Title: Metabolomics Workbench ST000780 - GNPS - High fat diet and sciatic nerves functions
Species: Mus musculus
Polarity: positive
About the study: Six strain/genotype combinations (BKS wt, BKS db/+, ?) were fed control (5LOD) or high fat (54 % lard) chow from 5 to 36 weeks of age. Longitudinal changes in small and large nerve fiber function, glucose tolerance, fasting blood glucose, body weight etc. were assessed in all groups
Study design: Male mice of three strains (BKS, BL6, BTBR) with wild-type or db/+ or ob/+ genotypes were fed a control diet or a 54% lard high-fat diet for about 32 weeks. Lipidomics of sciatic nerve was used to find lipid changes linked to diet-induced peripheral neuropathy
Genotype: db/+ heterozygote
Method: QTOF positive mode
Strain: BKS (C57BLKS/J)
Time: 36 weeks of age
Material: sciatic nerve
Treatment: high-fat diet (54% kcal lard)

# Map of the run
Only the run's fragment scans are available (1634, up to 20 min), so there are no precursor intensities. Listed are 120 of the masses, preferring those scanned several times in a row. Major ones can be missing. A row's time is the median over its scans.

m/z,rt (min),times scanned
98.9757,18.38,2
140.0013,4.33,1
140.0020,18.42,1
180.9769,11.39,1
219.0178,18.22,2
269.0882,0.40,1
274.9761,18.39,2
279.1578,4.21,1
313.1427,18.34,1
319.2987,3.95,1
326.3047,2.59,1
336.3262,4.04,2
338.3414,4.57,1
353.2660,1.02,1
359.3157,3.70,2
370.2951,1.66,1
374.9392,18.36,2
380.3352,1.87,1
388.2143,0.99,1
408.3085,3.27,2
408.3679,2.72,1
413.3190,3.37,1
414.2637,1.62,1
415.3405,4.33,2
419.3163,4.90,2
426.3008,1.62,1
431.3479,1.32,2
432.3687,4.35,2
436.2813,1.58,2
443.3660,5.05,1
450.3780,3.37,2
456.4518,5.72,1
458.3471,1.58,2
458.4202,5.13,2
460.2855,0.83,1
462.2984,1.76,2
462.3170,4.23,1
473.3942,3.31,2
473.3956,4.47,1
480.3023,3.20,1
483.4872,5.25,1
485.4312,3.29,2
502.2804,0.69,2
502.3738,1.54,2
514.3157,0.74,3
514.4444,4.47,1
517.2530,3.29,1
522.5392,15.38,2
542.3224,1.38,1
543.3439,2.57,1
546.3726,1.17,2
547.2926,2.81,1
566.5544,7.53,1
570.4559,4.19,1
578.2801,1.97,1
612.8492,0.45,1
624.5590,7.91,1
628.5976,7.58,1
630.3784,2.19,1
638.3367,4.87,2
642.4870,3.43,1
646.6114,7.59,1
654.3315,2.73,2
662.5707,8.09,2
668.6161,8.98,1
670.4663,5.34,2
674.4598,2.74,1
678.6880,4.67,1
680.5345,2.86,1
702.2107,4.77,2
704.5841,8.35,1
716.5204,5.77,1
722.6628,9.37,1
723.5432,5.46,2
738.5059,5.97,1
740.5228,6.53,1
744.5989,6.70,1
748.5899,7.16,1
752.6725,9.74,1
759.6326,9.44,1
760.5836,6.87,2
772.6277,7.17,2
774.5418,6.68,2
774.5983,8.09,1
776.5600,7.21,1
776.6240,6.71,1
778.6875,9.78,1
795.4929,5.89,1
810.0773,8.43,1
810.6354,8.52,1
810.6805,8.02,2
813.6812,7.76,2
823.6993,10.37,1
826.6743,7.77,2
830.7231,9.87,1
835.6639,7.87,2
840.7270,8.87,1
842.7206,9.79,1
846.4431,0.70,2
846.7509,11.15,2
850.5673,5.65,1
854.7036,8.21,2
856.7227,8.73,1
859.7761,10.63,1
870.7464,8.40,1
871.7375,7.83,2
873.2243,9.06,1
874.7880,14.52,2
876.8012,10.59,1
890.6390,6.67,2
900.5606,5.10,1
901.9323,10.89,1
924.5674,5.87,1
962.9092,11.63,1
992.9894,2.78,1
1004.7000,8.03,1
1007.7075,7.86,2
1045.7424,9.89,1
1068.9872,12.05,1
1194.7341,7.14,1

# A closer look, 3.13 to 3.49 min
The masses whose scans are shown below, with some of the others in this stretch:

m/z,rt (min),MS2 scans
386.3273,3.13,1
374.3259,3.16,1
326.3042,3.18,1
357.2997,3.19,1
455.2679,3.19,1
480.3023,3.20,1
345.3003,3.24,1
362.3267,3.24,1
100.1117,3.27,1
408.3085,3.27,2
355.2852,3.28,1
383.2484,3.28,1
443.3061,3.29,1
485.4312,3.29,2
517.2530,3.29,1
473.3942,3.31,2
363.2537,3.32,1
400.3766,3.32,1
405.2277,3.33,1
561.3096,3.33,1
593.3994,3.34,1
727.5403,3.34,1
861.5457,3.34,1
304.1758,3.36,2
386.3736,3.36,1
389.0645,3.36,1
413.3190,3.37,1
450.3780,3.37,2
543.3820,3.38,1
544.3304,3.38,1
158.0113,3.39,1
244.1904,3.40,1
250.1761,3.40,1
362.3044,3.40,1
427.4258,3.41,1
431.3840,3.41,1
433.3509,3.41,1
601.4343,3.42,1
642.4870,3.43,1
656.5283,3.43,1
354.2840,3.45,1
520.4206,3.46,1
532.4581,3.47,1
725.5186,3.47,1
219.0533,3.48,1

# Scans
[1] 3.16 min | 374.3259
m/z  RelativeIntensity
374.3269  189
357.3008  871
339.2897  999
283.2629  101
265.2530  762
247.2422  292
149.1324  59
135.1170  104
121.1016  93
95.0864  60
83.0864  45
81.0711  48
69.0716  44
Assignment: [M+NH4]+ of MG 18:1, C21H40O4. (p = 0.91).
Assigned peaks:
  83.0864 = C6H11+
  95.0864 = C7H11+
  121.1016 = C9H13+
  135.1170 = C10H15+
  149.1324 = C11H17+
  247.2422 = C18H31+
  265.2530 = C18H33O+
  283.2629 = C18H35O2+ (C3H9NO2 lost)
  339.2897 = C21H39O3+ (H2O + NH3 lost)
  357.3008 = C21H41O4+ (NH3 lost)
  374.3269 = C21H44NO4+ (precursor)

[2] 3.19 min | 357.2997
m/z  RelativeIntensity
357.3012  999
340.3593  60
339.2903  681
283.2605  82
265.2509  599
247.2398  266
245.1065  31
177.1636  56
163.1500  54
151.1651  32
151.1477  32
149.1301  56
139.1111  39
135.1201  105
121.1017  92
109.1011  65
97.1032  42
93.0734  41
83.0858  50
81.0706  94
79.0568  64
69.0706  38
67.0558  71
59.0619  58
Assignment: Elutes with scan 1, and together they fit one molecule, C21H40O4, as [M+NH4]+ there and [M+H]+ here. [M+H]+ of MG 18:1, C21H40O4; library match, given at the level the spectrum supports. Compound class: monoacylglycerol.
Assigned peaks:
  81.0706 = C6H9+
  83.0858 = C6H11+
  109.1011 = C8H13+
  121.1017 = C9H13+
  139.1111 = C9H15O+
  151.1477 = C11H19+
  177.1636 = C13H21+
  339.2903 = C21H39O3+ (H2O lost)
  357.3012 = C21H41O4+ (precursor)

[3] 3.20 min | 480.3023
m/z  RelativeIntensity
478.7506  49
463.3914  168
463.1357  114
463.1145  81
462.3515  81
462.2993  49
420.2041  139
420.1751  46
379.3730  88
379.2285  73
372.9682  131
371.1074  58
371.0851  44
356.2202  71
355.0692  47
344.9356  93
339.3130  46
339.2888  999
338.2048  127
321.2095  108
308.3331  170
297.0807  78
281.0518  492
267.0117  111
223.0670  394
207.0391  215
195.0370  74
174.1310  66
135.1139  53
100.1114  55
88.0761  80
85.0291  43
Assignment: By mass alone: 100.1114 C6H14N+, 88.0761 C4H10NO+.

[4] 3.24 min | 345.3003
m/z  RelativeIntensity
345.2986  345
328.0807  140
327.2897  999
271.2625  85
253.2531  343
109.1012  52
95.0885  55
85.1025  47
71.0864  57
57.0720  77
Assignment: The ion is C20H41O4+. (p = 1.00).
Assigned peaks:
  71.0864 = C5H11+
  109.1012 = C8H13+
  253.2531 = C17H33O+ (C3H8O3 lost)
  271.2625 = C17H35O2+ (C3H6O2 lost)
  327.2897 = C20H39O3+ (H2O lost)
  345.2986 = C20H41O4+ (precursor)

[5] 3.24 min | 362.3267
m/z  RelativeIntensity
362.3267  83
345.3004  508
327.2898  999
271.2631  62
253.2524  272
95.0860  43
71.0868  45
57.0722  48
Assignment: Probably MG 17:0, C20H40O4, as [M+NH4]+. (p = 0.83).
Assigned peaks:
  95.0860 = C7H11+
  253.2524 = C17H33O+
  271.2631 = C17H35O2+ (C3H9NO2 lost)
  327.2898 = C20H39O3+ (H2O + NH3 lost)
  345.3004 = C20H41O4+ (NH3 lost)
  362.3267 = C20H44NO4+ (precursor)

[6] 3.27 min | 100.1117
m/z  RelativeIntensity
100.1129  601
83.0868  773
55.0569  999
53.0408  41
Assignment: The ion is C6H14N+. This scan alone may not settle the call.

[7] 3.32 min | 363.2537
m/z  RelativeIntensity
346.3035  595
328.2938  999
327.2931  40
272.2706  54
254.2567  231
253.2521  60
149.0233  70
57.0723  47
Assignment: Best ion formula, uncertain: C22H35O4+. Some main peaks are unassigned, so the spectrum may be mixed.

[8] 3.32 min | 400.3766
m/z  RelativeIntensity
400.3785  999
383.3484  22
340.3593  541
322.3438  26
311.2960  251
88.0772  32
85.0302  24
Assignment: Ranked ion formulas (unconfirmed): C24H50NO3+ 0.84. If right, neutral C24H49NO3, [M+H]+. If C24H50NO3+: peaks explained: 340.3593 C22H46NO+, 311.2960 C20H39O2+.

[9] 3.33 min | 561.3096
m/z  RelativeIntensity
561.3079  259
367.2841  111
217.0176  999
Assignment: Ranked ion formulas (unconfirmed): C28H51O7P2+ 0.47.

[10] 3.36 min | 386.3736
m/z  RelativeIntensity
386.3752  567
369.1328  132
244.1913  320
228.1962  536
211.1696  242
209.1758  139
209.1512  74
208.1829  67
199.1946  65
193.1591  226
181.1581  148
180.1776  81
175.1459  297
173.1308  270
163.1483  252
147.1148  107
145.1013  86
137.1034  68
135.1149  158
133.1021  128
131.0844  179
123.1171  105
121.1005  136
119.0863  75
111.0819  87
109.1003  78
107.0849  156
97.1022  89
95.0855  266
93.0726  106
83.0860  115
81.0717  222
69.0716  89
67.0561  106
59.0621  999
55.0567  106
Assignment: By mass alone: 163.1483 C12H19+, 145.1013 C11H13+, 133.1021 C10H13+, 123.1171 C9H15+, 121.1005 C9H13+, 119.0863 C9H11+, 107.0849 C8H11+, 97.1022 C7H13+, 95.0855 C7H11+, 83.0860 C6H11+.

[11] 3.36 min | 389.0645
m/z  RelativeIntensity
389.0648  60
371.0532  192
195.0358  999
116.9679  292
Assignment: Possibly a dimer of the ion at 195.0358.

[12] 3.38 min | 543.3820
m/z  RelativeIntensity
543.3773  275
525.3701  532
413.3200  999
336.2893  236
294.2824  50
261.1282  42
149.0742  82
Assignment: Likely formula C29H54N2O5S ([M+H]+, ion C29H55N2O5S+). (p = 0.95).
Assigned peaks:
  149.0742 = C5H13N2OS+
  336.2893 = C21H38NO2+
  413.3200 = C23H45N2O2S+ (C6H10O3 lost)
  525.3701 = C29H53N2O4S+ (H2O lost)
  543.3773 = C29H55N2O5S+ (precursor)
Candidates for C29H54N2O5S [M+H]+, with the chance of each:
  CCCCCCCCC=CCCCCCCCC(=O)SCCNC(=O)CCNC(=O)C(O)C(C)(C)CO (in silico) 17%
  none of these 83%

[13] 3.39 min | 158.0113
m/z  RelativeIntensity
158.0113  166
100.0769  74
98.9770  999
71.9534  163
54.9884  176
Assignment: Reads as inorganic or metal-containing ion. (p = 0.80)

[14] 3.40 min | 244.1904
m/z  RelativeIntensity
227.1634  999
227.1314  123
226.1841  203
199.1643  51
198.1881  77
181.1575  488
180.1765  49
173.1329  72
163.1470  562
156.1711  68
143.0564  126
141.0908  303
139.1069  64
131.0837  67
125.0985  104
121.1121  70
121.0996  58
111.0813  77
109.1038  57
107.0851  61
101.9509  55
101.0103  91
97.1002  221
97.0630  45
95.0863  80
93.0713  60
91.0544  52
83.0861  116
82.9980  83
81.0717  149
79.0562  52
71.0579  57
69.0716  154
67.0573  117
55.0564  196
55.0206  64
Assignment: Neutral losses: NH3 to 227.1634. By mass alone: 111.0813 C7H11O+, 95.0863 C7H11+, 83.0861 C6H11+.

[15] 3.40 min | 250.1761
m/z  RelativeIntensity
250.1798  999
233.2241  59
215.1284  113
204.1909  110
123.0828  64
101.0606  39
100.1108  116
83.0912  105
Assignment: Best ion formula, uncertain: C13H25NNaO2+. This ion alone may not settle the call.

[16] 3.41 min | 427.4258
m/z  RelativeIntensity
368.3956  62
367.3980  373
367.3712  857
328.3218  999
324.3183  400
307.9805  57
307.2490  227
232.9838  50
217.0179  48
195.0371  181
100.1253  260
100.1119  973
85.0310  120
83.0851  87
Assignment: By mass alone: 100.1119 C6H14N+, 83.0851 C6H11+.

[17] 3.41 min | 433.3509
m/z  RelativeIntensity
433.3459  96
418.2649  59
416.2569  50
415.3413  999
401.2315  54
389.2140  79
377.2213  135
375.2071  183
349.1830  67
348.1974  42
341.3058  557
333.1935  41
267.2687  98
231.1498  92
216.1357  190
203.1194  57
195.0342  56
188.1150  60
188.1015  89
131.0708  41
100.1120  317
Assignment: Tentatively 3-(2,3-Dihydroxypropoxy)-2-hydroxypropyl stearate, CCCCCCCCCCCCCCCCCC(=O)OCC(O)COCC(O)CO or a related isomer (C24H48O6, [M+H]+). (p = 0.55). Likely class: Glycerolipids.
Assigned peaks:
  131.0708 = C6H11O3+
  267.2687 = C18H35O+ (C6H14O5 lost)
  341.3058 = C21H41O3+ (C3H8O3 lost)
  415.3413 = C24H47O5+ (H2O lost)

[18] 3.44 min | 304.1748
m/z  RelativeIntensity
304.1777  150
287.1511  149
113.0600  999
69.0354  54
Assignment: Tentatively C=C(C)C(=O)OCCOCCOCCOC(=O)C(=C)C or a related isomer (C14H22O6, [M+NH4]+). (p = 0.52). Likely class: Carboxylic acids and derivatives.
Assigned peaks:
  113.0600 = C6H9O2+ (C8H17NO4 lost)
  304.1777 = C14H26NO6+ (precursor)
Candidates for C14H22O6 [M+NH4]+, with the chance of each:
  C=C(C)C(=O)OCCOCCOCCOC(=O)C(=C)C 47%
  none of these 53%

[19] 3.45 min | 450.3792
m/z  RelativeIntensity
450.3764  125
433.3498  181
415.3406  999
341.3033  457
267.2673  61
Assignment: Elutes with scan 17, and together they fit one molecule, C24H48O6, as [M+H]+ there and [M+NH4]+ here. The ion is then C24H52NO6+.
Assigned peaks:
  415.3406 = C24H47O5+ (H2O + NH3 lost)
  450.3764 = C24H52NO6+ (precursor)

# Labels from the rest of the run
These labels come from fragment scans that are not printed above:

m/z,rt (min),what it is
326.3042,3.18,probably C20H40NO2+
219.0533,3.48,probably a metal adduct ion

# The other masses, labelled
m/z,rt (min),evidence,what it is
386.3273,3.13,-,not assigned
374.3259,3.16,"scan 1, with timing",probably [M+NH4]+ of the molecule that gives 357.2997 (putatively MG 18:1)
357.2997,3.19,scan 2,"putatively MG 18:1, C21H40O4 [M+H]+"
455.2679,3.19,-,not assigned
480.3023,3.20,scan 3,not assigned
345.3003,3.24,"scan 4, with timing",probably [M+H]+ of the molecule that gives 362.3267 (likely MG 17:0)
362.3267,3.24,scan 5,"likely MG 17:0, C20H40O4 [M+NH4]+"
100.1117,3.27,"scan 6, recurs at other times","probably C6H14N+ (perhaps background, or a peak's tail)"
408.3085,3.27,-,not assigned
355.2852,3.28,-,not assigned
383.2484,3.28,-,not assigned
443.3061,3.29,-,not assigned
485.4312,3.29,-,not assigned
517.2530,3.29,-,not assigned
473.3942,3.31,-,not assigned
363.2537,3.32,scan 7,tentatively C22H35O4+ (the spectrum may be mixed)
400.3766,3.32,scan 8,not assigned
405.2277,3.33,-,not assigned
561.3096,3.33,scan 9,not assigned
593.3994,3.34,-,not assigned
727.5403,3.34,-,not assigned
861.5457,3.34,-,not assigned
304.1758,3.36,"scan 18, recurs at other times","tentatively C=C(C)C(=O)OCCOCCOCCOC(=O)C(=C)C or an isomer, C14H22O6 [M+NH4]+, usually a lab contaminant (perhaps background, or a peak's tail)"
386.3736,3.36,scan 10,not assigned
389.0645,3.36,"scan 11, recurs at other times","not assigned (perhaps background, or a peak's tail)"
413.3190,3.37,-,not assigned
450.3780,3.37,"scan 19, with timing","probably [M+NH4]+ of the molecule that gives 433.3509 (C24H48O6), usually a lab contaminant"
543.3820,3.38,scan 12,probably C29H54N2O5S [M+H]+
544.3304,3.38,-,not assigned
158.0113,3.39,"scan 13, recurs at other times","probably an inorganic or metal-containing ion (perhaps background, or a peak's tail)"
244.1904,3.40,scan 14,not assigned
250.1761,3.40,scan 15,tentatively C13H25NNaO2+
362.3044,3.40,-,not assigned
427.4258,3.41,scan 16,not assigned
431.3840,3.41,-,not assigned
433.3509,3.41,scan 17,"tentatively 3-(2,3-Dihydroxypropoxy)-2-hydroxypropyl stearate or an isomer, C24H48O6 [M+H]+, usually a lab contaminant"
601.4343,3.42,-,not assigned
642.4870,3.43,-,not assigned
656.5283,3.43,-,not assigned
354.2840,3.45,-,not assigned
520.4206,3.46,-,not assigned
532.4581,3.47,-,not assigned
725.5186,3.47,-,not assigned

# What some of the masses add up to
- At 3.19 min, 2 masses probably come from one molecule, putatively MG 18:1 (C21H40O4): 357.2997 [M+H]+ and 374.3259 [M+NH4]+.
- At 3.24 min, 2 masses probably come from one molecule, likely MG 17:0 (C20H40O4): 362.3267 [M+NH4]+ and 345.3003 [M+H]+.
- At 3.41 min, 2 masses probably come from one molecule, tentatively 3-(2,3-Dihydroxypropoxy)-2-hydroxypropyl stearate or an isomer (C24H48O6), usually a lab contaminant: 433.3509 [M+H]+ and 450.3780 [M+NH4]+.